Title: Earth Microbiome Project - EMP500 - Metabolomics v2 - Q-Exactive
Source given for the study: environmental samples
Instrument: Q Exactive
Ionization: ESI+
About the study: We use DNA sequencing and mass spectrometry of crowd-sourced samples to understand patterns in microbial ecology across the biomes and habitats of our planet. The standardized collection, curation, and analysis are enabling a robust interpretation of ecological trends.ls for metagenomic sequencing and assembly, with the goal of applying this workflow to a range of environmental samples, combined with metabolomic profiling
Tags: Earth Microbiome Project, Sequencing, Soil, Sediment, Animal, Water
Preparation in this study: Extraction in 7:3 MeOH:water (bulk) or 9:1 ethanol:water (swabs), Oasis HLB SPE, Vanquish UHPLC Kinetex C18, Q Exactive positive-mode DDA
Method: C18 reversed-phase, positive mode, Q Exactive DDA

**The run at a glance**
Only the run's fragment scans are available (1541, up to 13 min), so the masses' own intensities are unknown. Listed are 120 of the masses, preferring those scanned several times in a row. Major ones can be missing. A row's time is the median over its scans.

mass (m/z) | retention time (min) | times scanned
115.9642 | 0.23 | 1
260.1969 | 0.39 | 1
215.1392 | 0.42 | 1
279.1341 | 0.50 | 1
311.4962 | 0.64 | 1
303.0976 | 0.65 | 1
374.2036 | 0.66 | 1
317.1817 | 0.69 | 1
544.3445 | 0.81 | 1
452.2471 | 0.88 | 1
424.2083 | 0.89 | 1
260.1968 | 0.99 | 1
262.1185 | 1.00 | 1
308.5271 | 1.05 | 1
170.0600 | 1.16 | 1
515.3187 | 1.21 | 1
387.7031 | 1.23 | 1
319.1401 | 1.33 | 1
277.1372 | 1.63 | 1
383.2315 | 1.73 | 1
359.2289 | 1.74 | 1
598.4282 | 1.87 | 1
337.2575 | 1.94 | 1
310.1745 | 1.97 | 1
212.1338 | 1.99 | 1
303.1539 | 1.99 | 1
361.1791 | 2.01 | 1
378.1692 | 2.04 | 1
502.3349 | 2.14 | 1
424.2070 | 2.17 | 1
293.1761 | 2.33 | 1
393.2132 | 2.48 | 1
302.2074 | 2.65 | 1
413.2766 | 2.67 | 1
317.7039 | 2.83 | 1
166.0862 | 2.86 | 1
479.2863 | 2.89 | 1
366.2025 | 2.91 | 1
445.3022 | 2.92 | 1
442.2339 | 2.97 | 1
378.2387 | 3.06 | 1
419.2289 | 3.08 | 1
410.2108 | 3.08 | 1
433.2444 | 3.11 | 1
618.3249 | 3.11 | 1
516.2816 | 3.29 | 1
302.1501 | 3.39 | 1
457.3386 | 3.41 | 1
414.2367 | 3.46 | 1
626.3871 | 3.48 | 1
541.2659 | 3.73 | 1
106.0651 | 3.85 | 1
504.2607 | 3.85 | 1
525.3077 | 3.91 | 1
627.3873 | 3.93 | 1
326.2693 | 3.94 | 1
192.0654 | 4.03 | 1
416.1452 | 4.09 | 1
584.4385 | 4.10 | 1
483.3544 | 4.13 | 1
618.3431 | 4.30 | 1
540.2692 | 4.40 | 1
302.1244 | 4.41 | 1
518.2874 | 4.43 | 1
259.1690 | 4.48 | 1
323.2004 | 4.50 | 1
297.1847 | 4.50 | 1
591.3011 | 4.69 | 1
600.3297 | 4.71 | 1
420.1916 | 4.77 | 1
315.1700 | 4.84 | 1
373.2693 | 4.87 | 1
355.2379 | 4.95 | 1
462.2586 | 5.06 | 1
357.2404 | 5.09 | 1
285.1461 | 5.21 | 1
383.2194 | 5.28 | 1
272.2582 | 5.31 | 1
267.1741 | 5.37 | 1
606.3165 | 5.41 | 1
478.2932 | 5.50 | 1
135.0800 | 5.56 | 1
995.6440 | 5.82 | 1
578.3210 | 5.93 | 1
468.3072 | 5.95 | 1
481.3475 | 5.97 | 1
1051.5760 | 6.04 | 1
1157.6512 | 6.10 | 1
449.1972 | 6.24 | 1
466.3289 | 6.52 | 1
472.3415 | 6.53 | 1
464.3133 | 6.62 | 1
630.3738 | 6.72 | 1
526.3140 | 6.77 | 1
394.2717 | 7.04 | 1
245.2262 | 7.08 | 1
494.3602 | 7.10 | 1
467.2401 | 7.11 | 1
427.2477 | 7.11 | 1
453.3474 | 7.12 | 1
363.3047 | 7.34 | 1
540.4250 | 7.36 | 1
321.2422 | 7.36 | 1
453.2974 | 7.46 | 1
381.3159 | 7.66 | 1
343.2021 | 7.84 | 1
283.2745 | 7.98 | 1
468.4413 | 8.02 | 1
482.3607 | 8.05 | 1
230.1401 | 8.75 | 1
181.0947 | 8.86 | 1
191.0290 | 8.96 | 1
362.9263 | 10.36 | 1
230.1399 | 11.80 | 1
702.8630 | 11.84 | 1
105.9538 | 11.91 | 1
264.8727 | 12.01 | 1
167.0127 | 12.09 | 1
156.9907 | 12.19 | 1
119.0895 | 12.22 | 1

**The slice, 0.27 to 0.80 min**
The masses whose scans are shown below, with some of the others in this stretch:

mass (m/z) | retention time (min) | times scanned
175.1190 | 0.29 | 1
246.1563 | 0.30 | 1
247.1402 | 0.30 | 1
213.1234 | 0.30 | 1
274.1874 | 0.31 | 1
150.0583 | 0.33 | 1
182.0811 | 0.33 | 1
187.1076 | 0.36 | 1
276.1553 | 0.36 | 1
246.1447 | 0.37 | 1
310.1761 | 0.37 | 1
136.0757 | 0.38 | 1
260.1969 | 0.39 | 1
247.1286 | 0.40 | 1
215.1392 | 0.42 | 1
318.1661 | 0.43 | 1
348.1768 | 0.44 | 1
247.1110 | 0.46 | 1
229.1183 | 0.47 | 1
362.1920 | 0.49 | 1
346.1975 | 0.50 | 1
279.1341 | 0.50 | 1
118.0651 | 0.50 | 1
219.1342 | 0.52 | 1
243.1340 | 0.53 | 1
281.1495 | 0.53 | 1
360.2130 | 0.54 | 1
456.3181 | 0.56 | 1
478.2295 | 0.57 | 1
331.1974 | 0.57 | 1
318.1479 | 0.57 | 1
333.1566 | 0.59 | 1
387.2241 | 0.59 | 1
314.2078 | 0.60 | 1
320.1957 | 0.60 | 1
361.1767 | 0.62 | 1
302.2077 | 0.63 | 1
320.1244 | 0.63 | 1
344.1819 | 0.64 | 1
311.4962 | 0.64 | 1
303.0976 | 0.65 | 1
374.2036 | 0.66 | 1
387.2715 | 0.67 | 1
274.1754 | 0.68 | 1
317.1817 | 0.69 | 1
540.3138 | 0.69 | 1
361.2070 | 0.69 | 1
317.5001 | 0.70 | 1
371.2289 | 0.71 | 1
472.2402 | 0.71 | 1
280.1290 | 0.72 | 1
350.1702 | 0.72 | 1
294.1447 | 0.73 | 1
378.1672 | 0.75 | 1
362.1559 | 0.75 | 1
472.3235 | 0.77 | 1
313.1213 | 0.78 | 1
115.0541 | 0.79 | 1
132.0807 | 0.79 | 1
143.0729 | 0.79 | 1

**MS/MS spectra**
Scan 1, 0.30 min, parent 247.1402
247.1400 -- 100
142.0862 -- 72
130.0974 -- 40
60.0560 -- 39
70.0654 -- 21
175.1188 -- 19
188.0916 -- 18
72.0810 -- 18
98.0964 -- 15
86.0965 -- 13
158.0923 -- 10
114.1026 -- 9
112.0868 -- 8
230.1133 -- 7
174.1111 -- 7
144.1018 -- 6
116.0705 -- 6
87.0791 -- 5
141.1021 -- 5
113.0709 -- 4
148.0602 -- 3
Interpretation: Likely formula C9H18N4O4 ([M+H]+, ion C9H19N4O4+). Confidence 0.98. Likely class: Carboxylic acids and derivatives.
Candidates for C9H18N4O4 [M+H]+, with the chance of each:
- Octopine, CC(NC(CCCNC(=N)N)C(=O)O)C(=O)O: 0.47
- none of these: 0.53
Peaks:
- 70.0654 C4H8N+ loss of C5H11N3O4
- 72.0810 C4H10N+ loss of C5H9N3O4
- 86.0965 C5H12N+ loss of C4H7N3O4
- 98.0964 C6H12N+ loss of C3H7N3O4
- 112.0868 C5H10N3+ loss of C4H9NO4
- 113.0709 C5H9N2O+ loss of C4H10N2O3
- 114.1026 C5H12N3+ loss of C4H7NO4
- 116.0705 C5H10NO2+ loss of C4H9N3O2
- 130.0974 C5H12N3O+ loss of C4H7NO3
- 141.1021 C7H13N2O+ loss of C2H6N2O3
- 142.0862 C7H12NO2+ loss of C2H7N3O2
- 144.1018 C7H14NO2+ loss of C2H5N3O2
- 148.0602 C5H10NO4+ loss of C4H9N3
- 158.0923 C6H12N3O2+ loss of C3H7NO2
- 175.1188 C6H15N4O2+ loss of C3H4O2
- 188.0916 C8H14NO4+ loss of CH5N3
- 230.1133 C9H16N3O4+ loss of NH3
- 247.1400 precursor

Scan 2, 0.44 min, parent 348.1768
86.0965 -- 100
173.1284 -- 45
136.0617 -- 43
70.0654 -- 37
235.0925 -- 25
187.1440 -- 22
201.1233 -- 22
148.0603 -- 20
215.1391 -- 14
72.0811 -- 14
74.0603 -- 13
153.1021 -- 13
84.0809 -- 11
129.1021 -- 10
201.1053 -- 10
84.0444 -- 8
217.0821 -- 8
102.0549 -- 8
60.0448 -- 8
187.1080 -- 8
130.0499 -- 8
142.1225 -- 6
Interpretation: Likely formula C14H25N3O7 ([M+H]+, ion C14H26N3O7+). Confidence 0.96.
Candidates for C14H25N3O7 [M+H]+, with the chance of each:
- Leu-Ser-Glu, CC(C)CC(N)C(=O)NC(CO)C(=O)NC(CCC(=O)O)C(=O)O: 0.14
- none of these: 0.86
Peaks:
- 60.0448 C2H6NO+
- 70.0654 C4H8N+
- 72.0811 C4H10N+
- 74.0603 C3H8NO+
- 84.0444 C4H6NO+
- 84.0809 C5H10N+
- 86.0965 C5H12N+
- 102.0549 C4H8NO2+
- 129.1021 C6H13N2O+
- 130.0499 C5H8NO3+
- 142.1225 C8H16NO+
- 148.0603 C5H10NO4+
- 153.1021 C8H13N2O+ loss of C6H13NO6
- 173.1284 C8H17N2O2+ loss of C6H9NO5
- 187.1080 C8H15N2O3+ loss of C6H11NO4
- 187.1440 C9H19N2O2+ loss of C5H7NO5
- 201.1233 C9H17N2O3+ loss of C5H9NO4
- 215.1391 C10H19N2O3+ loss of C4H7NO4
- 217.0821 C8H13N2O5+ loss of C6H13NO2
- 235.0925 C8H15N2O6+ loss of C6H11NO

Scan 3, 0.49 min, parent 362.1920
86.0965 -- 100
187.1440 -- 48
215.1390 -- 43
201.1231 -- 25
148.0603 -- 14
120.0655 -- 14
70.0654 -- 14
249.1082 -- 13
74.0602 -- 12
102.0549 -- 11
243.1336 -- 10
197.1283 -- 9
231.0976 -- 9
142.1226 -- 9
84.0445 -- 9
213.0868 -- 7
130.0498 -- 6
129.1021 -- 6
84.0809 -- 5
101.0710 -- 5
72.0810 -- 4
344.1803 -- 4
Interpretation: Likely formula C15H27N3O7 ([M+H]+, ion C15H28N3O7+). Confidence 1.00.
Candidates for C15H27N3O7 [M+H]+, with the chance of each:
- Leu-Thr-Glu, CC(C)CC(N)C(=O)NC(C(=O)NC(CCC(=O)O)C(=O)O)C(C)O: 0.12
- Ile-Thr-Glu, CCC(C)C(N)C(=O)NC(C(=O)NC(CCC(=O)O)C(=O)O)C(C)O: 0.09
- none of these: 0.79
Peaks:
- 70.0654 C4H8N+
- 72.0810 C4H10N+
- 74.0602 C3H8NO+
- 84.0445 C4H6NO+
- 84.0809 C5H10N+
- 86.0965 C5H12N+
- 101.0710 C4H9N2O+
- 102.0549 C4H8NO2+
- 120.0655 C4H10NO3+
- 129.1021 C6H13N2O+
- 130.0498 C5H8NO3+
- 142.1226 C8H16NO+
- 148.0603 C5H10NO4+
- 187.1440 C9H19N2O2+ loss of C6H9NO5
- 197.1283 C10H17N2O2+ loss of C5H11NO5
- 201.1231 C9H17N2O3+ loss of C6H11NO4
- 213.0868 C9H13N2O4+ loss of C6H15NO3
- 215.1390 C10H19N2O3+ loss of C5H9NO4
- 231.0976 C9H15N2O5+ loss of C6H13NO2
- 243.1336 C11H19N2O4+ loss of C4H9NO3
- 249.1082 C9H17N2O6+ loss of C6H11NO
- 344.1803 C15H26N3O6+ loss of H2O

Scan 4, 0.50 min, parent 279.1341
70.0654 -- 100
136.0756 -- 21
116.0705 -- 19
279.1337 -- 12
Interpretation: Likely formula C14H18N2O4 ([M+H]+, ion C14H19N2O4+). Confidence 0.98.
Peaks:
- 70.0654 C4H8N+
- 116.0705 C5H10NO2+ loss of C9H9NO2
- 136.0756 C8H10NO+ loss of C6H9NO3
- 279.1337 precursor

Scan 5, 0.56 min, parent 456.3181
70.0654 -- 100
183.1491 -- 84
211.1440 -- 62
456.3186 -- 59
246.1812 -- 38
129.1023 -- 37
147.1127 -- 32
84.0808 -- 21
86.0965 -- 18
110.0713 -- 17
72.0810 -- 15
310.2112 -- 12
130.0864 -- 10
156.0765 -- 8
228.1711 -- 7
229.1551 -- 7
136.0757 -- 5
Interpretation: Likely formula C22H41N5O5 ([M+H]+, ion C22H42N5O5+). Confidence 0.97.
Peaks:
- 70.0654 C4H8N+
- 72.0810 C4H10N+
- 84.0808 C5H10N+
- 86.0965 C5H12N+
- 110.0713 C5H8N3+
- 129.1023 C6H13N2O+
- 130.0864 C6H12NO2+
- 136.0757 C8H10NO+
- 147.1127 C6H15N2O2+
- 156.0765 C6H10N3O2+
- 183.1491 C10H19N2O+
- 211.1440 C11H19N2O2+
- 228.1711 C11H22N3O2+
- 229.1551 C11H21N2O3+
- 246.1812 C11H24N3O3+
- 456.3186 precursor

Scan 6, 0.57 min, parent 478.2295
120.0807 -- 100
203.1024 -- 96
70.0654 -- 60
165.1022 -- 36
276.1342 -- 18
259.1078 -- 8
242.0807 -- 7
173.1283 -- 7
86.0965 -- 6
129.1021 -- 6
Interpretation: Likely formula C22H31N5O7 ([M+H]+, ion C22H32N5O7+). Confidence 0.95.
Candidates for C22H31N5O7 [M+H]+, with the chance of each:
- NC(=O)CCC(NC(=O)C(N)Cc1ccccc1)C(=O)N1CCCC1C(=O)NC(CO)C(=O)O (in silico): 0.21
- none of these: 0.79
Peaks:
- 70.0654 C4H8N+
- 86.0965 C5H12N+
- 120.0807 C8H10N+
- 129.1021 C6H13N2O+
- 165.1022 C9H13N2O+
- 173.1283 C8H17N2O2+
- 203.1024 C8H15N2O4+
- 242.0807 C14H12NO3+
- 259.1078 C14H15N2O3+
- 276.1342 C14H18N3O3+

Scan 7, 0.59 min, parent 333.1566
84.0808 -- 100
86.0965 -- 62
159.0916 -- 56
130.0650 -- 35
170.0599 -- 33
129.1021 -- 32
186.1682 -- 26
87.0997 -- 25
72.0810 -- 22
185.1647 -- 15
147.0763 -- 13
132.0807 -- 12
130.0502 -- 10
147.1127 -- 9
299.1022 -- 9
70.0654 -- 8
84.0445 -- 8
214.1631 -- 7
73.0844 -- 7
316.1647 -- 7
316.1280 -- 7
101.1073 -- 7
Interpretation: Likely formula C16H20N4O4 ([M+H]+, ion C16H21N4O4+). Confidence 0.93.
Candidates for C16H20N4O4 [M+H]+, with the chance of each:
- tryptophylglutamine, NC(=O)CCC(NC(=O)C(N)Cc1c[nH]c2ccccc12)C(=O)O: 0.54
- Tryptophyl-Gamma-glutamate, NC(CCC(=O)NC(=O)C(N)Cc1c[nH]c2ccccc12)C(=O)O: 0.03
- none of these: 0.43
Peaks:
- 70.0654 C4H8N+
- 72.0810 C4H10N+
- 84.0445 C4H6NO+
- 84.0808 C5H10N+
- 86.0965 C5H12N+
- 101.1073 C5H13N2+
- 129.1021 C6H13N2O+
- 130.0502 C5H8NO3+
- 130.0650 C9H8N+
- 132.0807 C9H10N+
- 147.0763 C5H11N2O3+ loss of C11H10N2O
- 147.1127 C6H15N2O2+ loss of C10H6N2O2
- 159.0916 C10H11N2+ loss of C6H10N2O4
- 170.0599 C11H8NO+ loss of C5H13N3O3
- 316.1280 C16H18N3O4+ loss of NH3

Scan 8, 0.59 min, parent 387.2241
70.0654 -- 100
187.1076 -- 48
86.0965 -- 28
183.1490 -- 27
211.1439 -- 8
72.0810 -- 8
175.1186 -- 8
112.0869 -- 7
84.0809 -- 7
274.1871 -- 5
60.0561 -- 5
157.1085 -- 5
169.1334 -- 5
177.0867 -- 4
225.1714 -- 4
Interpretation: Tentative composition C17H31N4O6+. The call may need more than this one scan. Confidence 0.59.
Peaks:
- 70.0654 C4H8N+
- 72.0810 C4H10N+
- 84.0809 C5H10N+
- 86.0965 C5H12N+
- 112.0869 C5H10N3+
- 157.1085 C6H13N4O+
- 169.1334 C9H17N2O+
- 175.1186 C6H15N4O2+
- 177.0867 C6H13N2O4+
- 183.1490 C10H19N2O+
- 187.1076 C8H15N2O3+
- 211.1439 C11H19N2O2+ loss of C6H12N2O4
- 225.1714 C11H21N4O+ loss of C6H10O5

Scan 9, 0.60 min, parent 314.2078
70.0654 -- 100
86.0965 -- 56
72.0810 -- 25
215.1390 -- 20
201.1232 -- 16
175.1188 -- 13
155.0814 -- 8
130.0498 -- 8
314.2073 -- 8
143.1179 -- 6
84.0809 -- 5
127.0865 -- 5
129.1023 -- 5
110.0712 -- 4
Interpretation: Tentative composition C15H28N3O4+. This ion alone may not settle the call. Confidence 0.84.
Peaks:
- 70.0654 C4H8N+
- 72.0810 C4H10N+
- 84.0809 C5H10N+
- 86.0965 C5H12N+
- 110.0712 C5H8N3+
- 127.0865 C6H11N2O+ loss of C9H17NO3
- 129.1023 C6H13N2O+ loss of C9H15NO3
- 130.0498 C5H8NO3+ loss of C10H20N2O
- 143.1179 C7H15N2O+ loss of C8H13NO3
- 155.0814 C7H11N2O2+ loss of C8H17NO2
- 201.1232 C9H17N2O3+ loss of C6H11NO
- 215.1390 C10H19N2O3+ loss of C5H9NO
- 314.2073 precursor

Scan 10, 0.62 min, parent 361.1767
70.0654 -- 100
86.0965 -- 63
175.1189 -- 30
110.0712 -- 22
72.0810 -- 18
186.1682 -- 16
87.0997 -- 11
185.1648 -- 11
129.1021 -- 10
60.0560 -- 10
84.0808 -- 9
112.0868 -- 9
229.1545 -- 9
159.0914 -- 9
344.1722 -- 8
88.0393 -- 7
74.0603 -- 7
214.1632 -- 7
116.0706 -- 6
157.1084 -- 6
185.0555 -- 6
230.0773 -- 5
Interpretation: By mass alone: 159.0914 C10H11N2+, 157.1084 C6H13N4O+, 129.1021 C6H13N2O+, 116.0706 C5H10NO2+, 112.0868 C5H10N3+, 110.0712 C5H8N3+, 88.0393 C3H6NO2+, 86.0965 C5H12N+, 84.0808 C5H10N+, 74.0603 C3H8NO+, 72.0810 C4H10N+, 70.0654 C4H8N+. Possible markers: 110.0712 (histidine immonium), 86.0965 (leucine or isoleucine immonium), 70.0654 (proline immonium).

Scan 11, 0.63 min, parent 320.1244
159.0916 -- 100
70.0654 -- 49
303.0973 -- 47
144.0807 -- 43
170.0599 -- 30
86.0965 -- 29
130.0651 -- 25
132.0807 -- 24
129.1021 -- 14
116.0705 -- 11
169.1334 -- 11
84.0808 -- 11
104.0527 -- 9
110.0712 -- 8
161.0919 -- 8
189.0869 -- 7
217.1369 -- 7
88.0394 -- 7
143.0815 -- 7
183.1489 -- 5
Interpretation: Likely Tryptophyl-Aspartate, NC(Cc1c[nH]c2ccccc12)C(=O)NC(CC(=O)O)C(=O)O or a close isomer (C15H17N3O5, [M+H]+). Confidence 0.70.
Peaks:
- 70.0654 C4H8N+
- 84.0808 C5H10N+
- 86.0965 C5H12N+
- 88.0394 C3H6NO2+
- 110.0712 C5H8N3+
- 116.0705 C5H10NO2+
- 129.1021 C6H13N2O+ loss of C9H5NO4
- 130.0651 C9H8N+ loss of C6H10N2O5
- 132.0807 C9H10N+ loss of C6H8N2O5
- 143.0815 C6H11N2O2+ loss of C9H7NO3
- 144.0807 C10H10N+ loss of C5H8N2O5
- 159.0916 C10H11N2+ loss of C5H7NO5
- 161.0919 C6H13N2O3+ loss of C9H5NO2
- 170.0599 C11H8NO+ loss of C4H10N2O4
- 189.0869 C7H13N2O4+ loss of C8H5NO
- 303.0973 C15H15N2O5+ loss of NH3

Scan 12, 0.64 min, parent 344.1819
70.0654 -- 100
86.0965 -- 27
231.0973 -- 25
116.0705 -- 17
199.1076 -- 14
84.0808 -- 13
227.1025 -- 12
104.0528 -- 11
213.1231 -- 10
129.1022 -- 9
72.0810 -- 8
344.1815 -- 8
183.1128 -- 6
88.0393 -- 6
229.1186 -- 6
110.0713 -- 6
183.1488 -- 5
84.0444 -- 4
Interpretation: Likely formula C15H25N3O6 ([M+H]+, ion C15H26N3O6+). Confidence 0.96.
Candidates for C15H25N3O6 [M+H]+, with the chance of each:
- Ile-Asp-Pro, CCC(C)C(N)C(=O)NC(CC(=O)O)C(=O)N1CCCC1C(=O)O: 0.49
- Leu-Asp-Pro, CC(C)CC(N)C(=O)NC(CC(=O)O)C(=O)N1CCCC1C(=O)O: 0.11
- none of these: 0.40
Peaks:
- 70.0654 C4H8N+
- 72.0810 C4H10N+
- 84.0444 C4H6NO+
- 84.0808 C5H10N+
- 86.0965 C5H12N+
- 88.0393 C3H6NO2+
- 110.0713 C5H8N3+
- 116.0705 C5H10NO2+
- 129.1022 C6H13N2O+
- 183.1128 C9H15N2O2+ loss of C6H11NO4
- 183.1488 C10H19N2O+ loss of C5H7NO5
- 199.1076 C9H15N2O3+ loss of C6H11NO3
- 213.1231 C10H17N2O3+ loss of C5H9NO3
- 227.1025 C10H15N2O4+ loss of C5H11NO2
- 229.1186 C10H17N2O4+ loss of C5H9NO2
- 231.0973 C9H15N2O5+ loss of C6H11NO
- 344.1815 precursor

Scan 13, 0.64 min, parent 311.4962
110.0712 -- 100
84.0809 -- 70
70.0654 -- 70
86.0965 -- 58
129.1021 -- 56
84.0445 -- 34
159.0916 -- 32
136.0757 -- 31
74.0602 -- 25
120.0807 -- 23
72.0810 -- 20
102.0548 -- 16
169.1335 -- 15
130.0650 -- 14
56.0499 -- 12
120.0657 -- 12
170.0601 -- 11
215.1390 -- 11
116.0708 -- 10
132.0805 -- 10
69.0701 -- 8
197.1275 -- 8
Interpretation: By mass alone: 110.0712 C5H8N3+, 102.0548 C4H8NO2+, 86.0965 C5H12N+, 84.0809 C5H10N+, 84.0445 C4H6NO+, 74.0602 C3H8NO+, 72.0810 C4H10N+, 70.0654 C4H8N+, 69.0701 C5H9+, 56.0499 C3H6N+. Possible markers: 110.0712 (histidine immonium), 86.0965 (leucine or isoleucine immonium), 84.0809 (lysine or pipecolate immonium).

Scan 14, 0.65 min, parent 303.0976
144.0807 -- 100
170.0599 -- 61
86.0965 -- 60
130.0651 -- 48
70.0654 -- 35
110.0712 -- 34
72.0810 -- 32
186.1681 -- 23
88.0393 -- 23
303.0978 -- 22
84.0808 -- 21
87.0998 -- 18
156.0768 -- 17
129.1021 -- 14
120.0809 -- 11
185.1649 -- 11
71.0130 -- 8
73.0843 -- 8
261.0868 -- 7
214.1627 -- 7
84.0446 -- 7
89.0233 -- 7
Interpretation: Appears at about the same time as scan 11, and together they fit one molecule, C15H17N3O5, as [M+H]+ there and [M+H-NH3]+ here. From this scan alone: Tentative composition C10H20N2NaO5S+. This ion alone may not settle the call. Confidence 0.64.
Peaks:
- 70.0654 C4H8N+
- 71.0130 C3H3O2+
- 72.0810 C4H10N+
- 84.0446 C4H6NO+
- 84.0808 C5H10N+
- 86.0965 C5H12N+
- 88.0393 C3H6NO2+
- 89.0233 C3H5O3+
- 120.0809 C8H10N+
- 129.1021 C6H13N2O+ loss of C4H7NaO4S
- 130.0651 C9H8N+
- 144.0807 C10H10N+
- 303.0978 precursor

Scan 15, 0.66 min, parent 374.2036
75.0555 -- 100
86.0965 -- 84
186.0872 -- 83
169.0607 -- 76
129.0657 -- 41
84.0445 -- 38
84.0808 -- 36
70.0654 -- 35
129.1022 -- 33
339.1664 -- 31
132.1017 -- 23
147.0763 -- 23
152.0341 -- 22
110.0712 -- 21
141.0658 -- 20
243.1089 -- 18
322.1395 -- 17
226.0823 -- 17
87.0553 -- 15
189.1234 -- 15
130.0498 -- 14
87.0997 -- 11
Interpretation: Likely formula C15H27N5O6 ([M+H]+, ion C15H28N5O6+). Confidence 0.98.
Candidates for C15H27N5O6 [M+H]+, with the chance of each:
- CC(C)CC(NC(=O)CNC(=O)C(CCC(N)=O)NC(=O)CN)C(=O)O (in silico): 0.13
- CCC(C)C(NC(=O)CNC(=O)C(CCC(N)=O)NC(=O)CN)C(=O)O (in silico): 0.07
- none of these: 0.80
Peaks:
- 70.0654 C4H8N+
- 75.0555 C2H7N2O+
- 84.0445 C4H6NO+
- 84.0808 C5H10N+
- 86.0965 C5H12N+
- 87.0553 C3H7N2O+
- 110.0712 C5H8N3+
- 129.0657 C5H9N2O2+
- 129.1022 C6H13N2O+
- 130.0498 C5H8NO3+
- 132.1017 C6H14NO2+
- 141.0658 C6H9N2O2+
- 147.0763 C5H11N2O3+
- 152.0341 C7H6NO3+
- 169.0607 C7H9N2O3+
- 186.0872 C7H12N3O3+ loss of C8H16N2O3
- 189.1234 C8H17N2O3+ loss of C7H11N3O3
- 226.0823 C9H12N3O4+ loss of C6H16N2O2
- 243.1089 C9H15N4O4+ loss of C6H13NO2
- 339.1664 C15H23N4O5+ loss of H2O + NH3

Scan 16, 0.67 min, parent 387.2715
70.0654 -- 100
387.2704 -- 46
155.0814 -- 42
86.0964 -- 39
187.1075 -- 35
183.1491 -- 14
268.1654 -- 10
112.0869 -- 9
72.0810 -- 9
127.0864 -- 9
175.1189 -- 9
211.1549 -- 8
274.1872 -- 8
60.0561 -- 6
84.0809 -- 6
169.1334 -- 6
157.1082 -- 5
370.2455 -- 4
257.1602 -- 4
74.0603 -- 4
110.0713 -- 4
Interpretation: Likely formula C17H34N6O4 ([M+H]+, ion C17H35N6O4+). Confidence 0.95.
Peaks:
- 70.0654 C4H8N+
- 72.0810 C4H10N+
- 74.0603 C3H8NO+
- 84.0809 C5H10N+
- 86.0964 C5H12N+
- 110.0713 C5H8N3+
- 112.0869 C5H10N3+
- 127.0864 C6H11N2O+
- 155.0814 C7H11N2O2+
- 157.1082 C6H13N4O+
- 169.1334 C9H17N2O+
- 175.1189 C6H15N4O2+
- 183.1491 C10H19N2O+
- 187.1075 C8H15N2O3+
- 211.1549 C10H19N4O+ loss of C7H16N2O3
- 257.1602 C11H21N4O3+ loss of C6H14N2O
- 268.1654 C13H22N3O3+ loss of C4H13N3O
- 274.1872 C11H24N5O3+ loss of C6H11NO
- 370.2455 C17H32N5O4+ loss of NH3
- 387.2704 precursor

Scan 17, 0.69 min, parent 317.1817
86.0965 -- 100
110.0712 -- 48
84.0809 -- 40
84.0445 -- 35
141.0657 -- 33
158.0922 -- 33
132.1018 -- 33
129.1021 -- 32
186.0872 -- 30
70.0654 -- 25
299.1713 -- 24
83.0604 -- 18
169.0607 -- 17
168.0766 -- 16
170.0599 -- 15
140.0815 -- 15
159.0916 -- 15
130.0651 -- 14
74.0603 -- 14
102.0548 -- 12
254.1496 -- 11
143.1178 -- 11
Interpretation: Likely formula C13H24N4O5 ([M+H]+, ion C13H25N4O5+). Confidence 0.95.
Candidates for C13H24N4O5 [M+H]+, with the chance of each:
- Gln-Gly-Ile, CCC(C)C(NC(=O)CNC(=O)C(N)CCC(N)=O)C(=O)O: 0.09
- Gln-Gly-Leu, CC(C)CC(NC(=O)CNC(=O)C(N)CCC(N)=O)C(=O)O: 0.05
- none of these: 0.86
Peaks:
- 70.0654 C4H8N+
- 74.0603 C3H8NO+
- 83.0604 C4H7N2+
- 84.0445 C4H6NO+
- 84.0809 C5H10N+
- 86.0965 C5H12N+
- 102.0548 C4H8NO2+
- 110.0712 C5H8N3+
- 129.1021 C6H13N2O+ loss of C7H12N2O4
- 130.0651 C9H8N+
- 132.1018 C6H14NO2+ loss of C7H11N3O3
- 140.0815 C6H10N3O+ loss of C7H15NO4
- 141.0657 C6H9N2O2+ loss of C7H16N2O3
- 143.1178 C7H15N2O+ loss of C6H10N2O4
- 158.0922 C6H12N3O2+ loss of C7H13NO3
- 159.0916 C10H11N2+
- 168.0766 C7H10N3O2+ loss of C6H15NO3
- 169.0607 C7H9N2O3+ loss of C6H16N2O2
- 170.0599 C11H8NO+
- 186.0872 C7H12N3O3+ loss of C6H13NO2
- 254.1496 C12H20N3O3+ loss of CH5NO2
- 299.1713 C13H23N4O4+ loss of H2O

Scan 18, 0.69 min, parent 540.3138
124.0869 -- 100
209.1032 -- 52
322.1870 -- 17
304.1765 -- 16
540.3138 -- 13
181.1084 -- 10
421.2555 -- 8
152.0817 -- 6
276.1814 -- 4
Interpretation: Likely formula C24H41N7O7 ([M+H]+, ion C24H42N7O7+). Confidence 0.90.
Peaks:
- 124.0869 C6H10N3+
- 152.0817 C7H10N3O+
- 181.1084 C8H13N4O+
- 209.1032 C9H13N4O2+
- 304.1765 C15H22N5O2+
- 421.2555 C20H33N6O4+ loss of C4H9NO3
- 540.3138 precursor

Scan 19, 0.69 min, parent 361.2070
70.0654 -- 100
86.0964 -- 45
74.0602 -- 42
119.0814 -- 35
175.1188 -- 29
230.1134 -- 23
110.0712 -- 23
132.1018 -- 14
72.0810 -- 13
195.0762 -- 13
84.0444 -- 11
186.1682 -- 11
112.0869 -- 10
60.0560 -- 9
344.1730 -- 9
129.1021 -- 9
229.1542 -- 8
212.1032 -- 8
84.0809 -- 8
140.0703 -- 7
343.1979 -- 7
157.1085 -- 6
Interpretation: Elutes with scan 12, and the two masses fit one molecule, C15H25N3O6, as [M+H]+ there and [M+NH4]+ here. From this scan alone: Candidate ion formulas, none certain: C15H29N4O6+, score 0.53. If right, neutral C15H28N4O6, [M+H]+. Assuming C15H29N4O6+: fragments: 343.1979 C15H27N4O5+, 230.1134 C9H16N3O4+, 229.1542 C11H21N2O3+, 212.1032 C9H14N3O3+, 195.0762 C9H11N2O3+, 175.1188 C6H15N4O2+, 157.1085 C6H13N4O+, 140.0703 C7H10NO2+, 132.1018 C6H14NO2+, 129.1021 C6H13N2O+, 119.0814 C4H11N2O2+, 112.0869 C5H10N3+, 110.0712 C5H8N3+, 86.0964 C5H12N+, 84.0809 C5H10N+, 84.0444 C4H6NO+, 74.0602 C3H8NO+, 72.0810 C4H10N+, 70.0654 C4H8N+.

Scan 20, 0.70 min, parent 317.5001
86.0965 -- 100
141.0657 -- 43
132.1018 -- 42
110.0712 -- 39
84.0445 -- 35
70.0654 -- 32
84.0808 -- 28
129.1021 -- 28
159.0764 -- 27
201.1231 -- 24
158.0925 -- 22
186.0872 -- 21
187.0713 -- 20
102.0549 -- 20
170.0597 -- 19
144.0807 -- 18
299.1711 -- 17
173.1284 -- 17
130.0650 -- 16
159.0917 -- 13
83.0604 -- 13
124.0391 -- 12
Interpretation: By mass alone: 110.0712 C5H8N3+, 102.0549 C4H8NO2+, 86.0965 C5H12N+, 84.0808 C5H10N+, 84.0445 C4H6NO+, 83.0604 C4H7N2+, 70.0654 C4H8N+. Possible markers: 110.0712 (histidine immonium), 86.0965 (leucine or isoleucine immonium), 84.0808 (lysine or pipecolate immonium).

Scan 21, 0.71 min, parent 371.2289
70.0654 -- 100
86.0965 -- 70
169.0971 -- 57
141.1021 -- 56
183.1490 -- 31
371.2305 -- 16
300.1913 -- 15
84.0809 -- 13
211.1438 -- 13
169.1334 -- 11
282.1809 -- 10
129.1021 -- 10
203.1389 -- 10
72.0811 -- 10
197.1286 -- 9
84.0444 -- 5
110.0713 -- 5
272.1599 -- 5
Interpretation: Likely formula C17H30N4O5 ([M+H]+, ion C17H31N4O5+). Confidence 0.99. Likely class: Polypeptides.
Candidates for C17H30N4O5 [M+H]+, with the chance of each:
- CCC(C)C(NC(=O)C1CCCN1C(=O)C(C)N)C(=O)NC(C)C(=O)O (in silico): 0.19
- none of these: 0.81
Peaks:
- 70.0654 C4H8N+
- 72.0811 C4H10N+
- 84.0444 C4H6NO+
- 84.0809 C5H10N+
- 86.0965 C5H12N+
- 110.0713 C5H8N3+
- 129.1021 C6H13N2O+
- 141.1021 C7H13N2O+
- 169.0971 C8H13N2O2+
- 169.1334 C9H17N2O+
- 183.1490 C10H19N2O+ loss of C7H12N2O4
- 197.1286 C10H17N2O2+ loss of C7H14N2O3
- 203.1389 C9H19N2O3+ loss of C8H12N2O2
- 211.1438 C11H19N2O2+ loss of C6H12N2O3
- 272.1599 C12H22N3O4+ loss of C5H9NO
- 282.1809 C14H24N3O3+ loss of C3H7NO2
- 300.1913 C14H26N3O4+ loss of C3H5NO
- 371.2305 precursor

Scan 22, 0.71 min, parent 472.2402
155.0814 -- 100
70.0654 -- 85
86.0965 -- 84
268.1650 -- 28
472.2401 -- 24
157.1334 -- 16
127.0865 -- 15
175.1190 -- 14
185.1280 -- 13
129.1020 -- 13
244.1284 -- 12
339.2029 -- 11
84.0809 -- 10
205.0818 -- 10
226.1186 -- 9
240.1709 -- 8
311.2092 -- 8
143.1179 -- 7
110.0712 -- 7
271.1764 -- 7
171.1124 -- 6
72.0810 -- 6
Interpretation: Likely formula C20H33N5O8 ([M+H]+, ion C20H34N5O8+). Confidence 0.98.
Peaks:
- 70.0654 C4H8N+
- 72.0810 C4H10N+
- 84.0809 C5H10N+
- 86.0965 C5H12N+
- 110.0712 C5H8N3+
- 127.0865 C6H11N2O+
- 129.1020 C6H13N2O+
- 143.1179 C7H15N2O+
- 155.0814 C7H11N2O2+
- 157.1334 C8H17N2O+
- 171.1124 C8H15N2O2+
- 175.1190 C6H15N4O2+
- 185.1280 C9H17N2O2+
- 205.0818 C7H13N2O5+
- 226.1186 C10H16N3O3+
- 240.1709 C12H22N3O2+
- 244.1284 C10H18N3O4+
- 268.1650 C13H22N3O3+
- 271.1764 C12H23N4O3+
- 339.2029 C16H27N4O4+ loss of C4H7NO4
- 472.2401 precursor

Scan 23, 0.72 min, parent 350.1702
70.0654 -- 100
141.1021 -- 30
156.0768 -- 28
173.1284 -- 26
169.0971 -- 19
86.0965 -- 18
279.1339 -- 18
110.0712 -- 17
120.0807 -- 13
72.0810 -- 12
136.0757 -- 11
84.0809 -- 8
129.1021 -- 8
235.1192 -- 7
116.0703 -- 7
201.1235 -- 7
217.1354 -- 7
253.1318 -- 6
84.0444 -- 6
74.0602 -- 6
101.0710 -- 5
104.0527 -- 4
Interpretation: Likely formula C17H23N3O5 ([M+H]+, ion C17H24N3O5+). Confidence 0.91.
Candidates for C17H23N3O5 [M+H]+, with the chance of each:
- Ala-Pro-Tyr, CC(N)C(=O)N1CCCC1C(=O)NC(Cc1ccc(O)cc1)C(=O)O: 0.10
- none of these: 0.90
Peaks:
- 70.0654 C4H8N+
- 72.0810 C4H10N+
- 74.0602 C3H8NO+
- 84.0444 C4H6NO+
- 84.0809 C5H10N+
- 86.0965 C5H12N+
- 101.0710 C4H9N2O+
- 110.0712 C5H8N3+
- 116.0703 C5H10NO2+
- 120.0807 C8H10N+
- 129.1021 C6H13N2O+
- 136.0757 C8H10NO+
- 141.1021 C7H13N2O+
- 156.0768 C6H10N3O2+ loss of C11H14O3
- 169.0971 C8H13N2O2+ loss of C9H11NO3
- 173.1284 C8H17N2O2+ loss of C9H7NO3
- 201.1235 C9H17N2O3+ loss of C8H7NO2
- 279.1339 C14H19N2O4+ loss of C3H5NO

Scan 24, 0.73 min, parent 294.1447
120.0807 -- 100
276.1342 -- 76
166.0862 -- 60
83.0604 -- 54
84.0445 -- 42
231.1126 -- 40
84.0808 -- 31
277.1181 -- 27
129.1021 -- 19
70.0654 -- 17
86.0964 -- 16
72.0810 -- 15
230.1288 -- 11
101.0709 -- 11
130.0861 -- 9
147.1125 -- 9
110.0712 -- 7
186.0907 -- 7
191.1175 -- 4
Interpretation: Tentatively Gln-Phe, NC(=O)CCC(N)C(=O)NC(Cc1ccccc1)C(=O)O or a related isomer (C14H19N3O4, [M+H]+). Confidence 0.68.
Peaks:
- 70.0654 C4H8N+
- 72.0810 C4H10N+
- 83.0604 C4H7N2+
- 84.0445 C4H6NO+
- 84.0808 C5H10N+
- 86.0964 C5H12N+
- 101.0709 C4H9N2O+ loss of C10H11NO3
- 110.0712 C5H8N3+ loss of C9H12O4
- 120.0807 C8H10N+ loss of C6H10N2O4
- 129.1021 C6H13N2O+ loss of C8H7NO3
- 130.0861 C6H12NO2+ loss of C8H8N2O2
- 147.1125 C6H15N2O2+ loss of C8H5NO2
- 166.0862 C9H12NO2+ loss of C5H8N2O2
- 186.0907 C12H12NO+ loss of C2H8N2O3
- 191.1175 C11H15N2O+ loss of C3H5NO3
- 230.1288 C13H16N3O+ loss of CH2O2 + H2O
- 231.1126 C13H15N2O2+ loss of CH5NO2
- 276.1342 C14H18N3O3+ loss of H2O
- 277.1181 C14H17N2O4+ loss of NH3

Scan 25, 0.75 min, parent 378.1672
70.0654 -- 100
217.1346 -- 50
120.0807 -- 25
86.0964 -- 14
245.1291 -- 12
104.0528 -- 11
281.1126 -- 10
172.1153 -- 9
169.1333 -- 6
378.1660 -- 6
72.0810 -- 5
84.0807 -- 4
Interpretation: Tentatively Pro-Phe-Asp, O=C(O)CC(NC(=O)C(Cc1ccccc1)NC(=O)C1CCCN1)C(=O)O or a related isomer (C18H23N3O6, [M+H]+). Confidence 0.67.
Peaks:
- 70.0654 C4H8N+
- 72.0810 C4H10N+
- 84.0807 C5H10N+
- 86.0964 C5H12N+
- 120.0807 C8H10N+
- 169.1333 C9H17N2O+
- 245.1291 C14H17N2O2+ loss of C4H7NO4
- 281.1126 C13H17N2O5+ loss of C5H7NO
- 378.1660 precursor

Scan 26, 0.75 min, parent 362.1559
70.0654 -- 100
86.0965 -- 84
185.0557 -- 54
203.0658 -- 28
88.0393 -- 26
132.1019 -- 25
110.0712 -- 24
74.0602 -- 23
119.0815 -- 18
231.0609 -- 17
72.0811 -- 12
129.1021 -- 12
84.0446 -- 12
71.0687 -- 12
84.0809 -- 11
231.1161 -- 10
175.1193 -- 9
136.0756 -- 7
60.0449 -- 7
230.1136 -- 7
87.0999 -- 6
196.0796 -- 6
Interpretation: Likely formula C14H23N3O8 ([M+H]+, ion C14H24N3O8+). Confidence 0.93.
Candidates for C14H23N3O8 [M+H]+, with the chance of each:
- Asp-Asp-Ile, CCC(C)C(NC(=O)C(CC(=O)O)NC(=O)C(N)CC(=O)O)C(=O)O: 0.31
- Asp-Asp-Leu, CC(C)CC(NC(=O)C(CC(=O)O)NC(=O)C(N)CC(=O)O)C(=O)O: 0.12
- none of these: 0.57
Peaks:
- 60.0449 C2H6NO+
- 70.0654 C4H8N+
- 72.0811 C4H10N+
- 74.0602 C3H8NO+
- 84.0446 C4H6NO+
- 84.0809 C5H10N+
- 86.0965 C5H12N+
- 88.0393 C3H6NO2+
- 110.0712 C5H8N3+
- 119.0815 C4H11N2O2+
- 129.1021 C6H13N2O+
- 132.1019 C6H14NO2+
- 136.0756 C8H10NO+
- 185.0557 C7H9N2O4+ loss of C7H15NO4
- 203.0658 C7H11N2O5+ loss of C7H13NO3
- 230.1136 C9H16N3O4+ loss of C5H8O4
- 231.0609 C8H11N2O6+ loss of C6H13NO2

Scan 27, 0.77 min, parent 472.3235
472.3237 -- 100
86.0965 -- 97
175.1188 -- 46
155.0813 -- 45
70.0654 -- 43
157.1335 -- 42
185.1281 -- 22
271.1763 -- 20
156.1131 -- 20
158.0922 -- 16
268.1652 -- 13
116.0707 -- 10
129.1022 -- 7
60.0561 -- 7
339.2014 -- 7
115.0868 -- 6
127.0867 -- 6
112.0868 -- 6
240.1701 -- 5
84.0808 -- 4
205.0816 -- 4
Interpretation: Likely formula C21H41N7O5 ([M+H]+, ion C21H42N7O5+). Confidence 0.92.
Peaks:
- 70.0654 C4H8N+
- 84.0808 C5H10N+
- 86.0965 C5H12N+
- 112.0868 C5H10N3+
- 115.0868 C5H11N2O+
- 116.0707 C5H10NO2+
- 127.0867 C6H11N2O+
- 129.1022 C6H13N2O+
- 155.0813 C7H11N2O2+
- 156.1131 C7H14N3O+
- 157.1335 C8H17N2O+
- 158.0922 C6H12N3O2+
- 175.1188 C6H15N4O2+
- 185.1281 C9H17N2O2+
- 205.0816 C7H13N2O5+
- 240.1701 C12H22N3O2+
- 268.1652 C13H22N3O3+
- 271.1763 C12H23N4O3+
- 472.3237 precursor

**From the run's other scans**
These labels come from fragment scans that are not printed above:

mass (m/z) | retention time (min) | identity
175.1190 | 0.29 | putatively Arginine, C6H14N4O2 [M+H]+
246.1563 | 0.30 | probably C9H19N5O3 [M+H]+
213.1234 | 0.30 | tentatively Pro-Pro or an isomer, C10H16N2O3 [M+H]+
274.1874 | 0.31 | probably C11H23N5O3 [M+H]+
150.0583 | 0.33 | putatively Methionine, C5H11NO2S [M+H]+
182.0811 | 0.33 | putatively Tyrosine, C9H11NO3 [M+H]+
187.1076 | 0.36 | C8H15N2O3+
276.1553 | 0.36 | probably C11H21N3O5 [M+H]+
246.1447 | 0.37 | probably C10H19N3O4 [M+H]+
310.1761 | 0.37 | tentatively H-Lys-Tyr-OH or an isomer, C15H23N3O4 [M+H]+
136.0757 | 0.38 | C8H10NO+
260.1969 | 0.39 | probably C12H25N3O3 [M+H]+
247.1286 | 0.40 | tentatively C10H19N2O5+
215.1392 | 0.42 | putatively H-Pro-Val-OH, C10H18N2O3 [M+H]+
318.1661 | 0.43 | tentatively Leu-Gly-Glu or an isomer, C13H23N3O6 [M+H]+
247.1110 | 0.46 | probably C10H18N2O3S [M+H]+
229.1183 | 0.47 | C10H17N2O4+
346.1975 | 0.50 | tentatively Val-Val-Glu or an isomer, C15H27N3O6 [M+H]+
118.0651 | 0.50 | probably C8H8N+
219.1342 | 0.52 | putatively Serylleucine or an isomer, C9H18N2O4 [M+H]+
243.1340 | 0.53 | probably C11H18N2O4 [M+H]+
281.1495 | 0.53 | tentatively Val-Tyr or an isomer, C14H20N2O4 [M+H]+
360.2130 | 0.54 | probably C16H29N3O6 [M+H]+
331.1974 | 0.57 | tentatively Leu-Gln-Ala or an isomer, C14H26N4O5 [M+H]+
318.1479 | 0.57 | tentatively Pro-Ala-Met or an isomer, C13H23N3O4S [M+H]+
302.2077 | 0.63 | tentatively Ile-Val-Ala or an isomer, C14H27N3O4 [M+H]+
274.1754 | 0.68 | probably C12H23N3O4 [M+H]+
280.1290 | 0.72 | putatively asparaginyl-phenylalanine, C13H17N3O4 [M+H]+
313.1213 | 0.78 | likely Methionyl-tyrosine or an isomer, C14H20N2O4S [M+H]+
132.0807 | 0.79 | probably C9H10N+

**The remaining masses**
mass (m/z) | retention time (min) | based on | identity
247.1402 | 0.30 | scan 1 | probably C9H18N4O4 [M+H]+
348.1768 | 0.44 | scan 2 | probably C14H25N3O7 [M+H]+
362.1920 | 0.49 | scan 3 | probably C15H27N3O7 [M+H]+
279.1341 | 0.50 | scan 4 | probably C14H18N2O4 [M+H]+
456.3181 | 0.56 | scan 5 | probably C22H41N5O5 [M+H]+
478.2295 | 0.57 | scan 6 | probably C22H31N5O7 [M+H]+
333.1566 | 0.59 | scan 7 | probably C16H20N4O4 [M+H]+
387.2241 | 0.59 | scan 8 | tentatively C17H31N4O6+
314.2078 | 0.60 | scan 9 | tentatively C15H28N3O4+
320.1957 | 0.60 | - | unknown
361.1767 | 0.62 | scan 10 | unknown
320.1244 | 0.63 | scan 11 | likely Tryptophyl-Aspartate or an isomer, C15H17N3O5 [M+H]+
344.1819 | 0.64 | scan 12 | probably C15H25N3O6 [M+H]+
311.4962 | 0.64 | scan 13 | unknown
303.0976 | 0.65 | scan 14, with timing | tentatively C10H20N2NaO5S+, though it may just be [M+H-NH3]+ of the molecule that gives 320.1244 (likely Tryptophyl-Aspartate or an isomer)
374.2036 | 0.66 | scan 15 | probably C15H27N5O6 [M+H]+
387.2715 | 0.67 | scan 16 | probably C17H34N6O4 [M+H]+
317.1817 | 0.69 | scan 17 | probably C13H24N4O5 [M+H]+
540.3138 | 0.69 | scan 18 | probably C24H41N7O7 [M+H]+
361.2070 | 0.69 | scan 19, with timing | probably [M+NH4]+ of the molecule that gives 344.1819 (C15H25N3O6)
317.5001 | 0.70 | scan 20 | unknown
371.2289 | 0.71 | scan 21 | probably C17H30N4O5 [M+H]+
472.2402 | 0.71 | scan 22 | probably C20H33N5O8 [M+H]+
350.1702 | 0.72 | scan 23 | probably C17H23N3O5 [M+H]+
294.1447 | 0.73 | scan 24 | tentatively Gln-Phe or an isomer, C14H19N3O4 [M+H]+
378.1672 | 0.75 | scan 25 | tentatively Pro-Phe-Asp or an isomer, C18H23N3O6 [M+H]+
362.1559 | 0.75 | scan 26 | probably C14H23N3O8 [M+H]+
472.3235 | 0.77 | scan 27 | probably C21H41N7O5 [M+H]+
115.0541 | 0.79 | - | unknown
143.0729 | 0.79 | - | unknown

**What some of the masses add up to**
- At 0.64 min, 2 masses probably come from one molecule, C15H25N3O6: 344.1819 [M+H]+ and 361.2070 [M+NH4]+.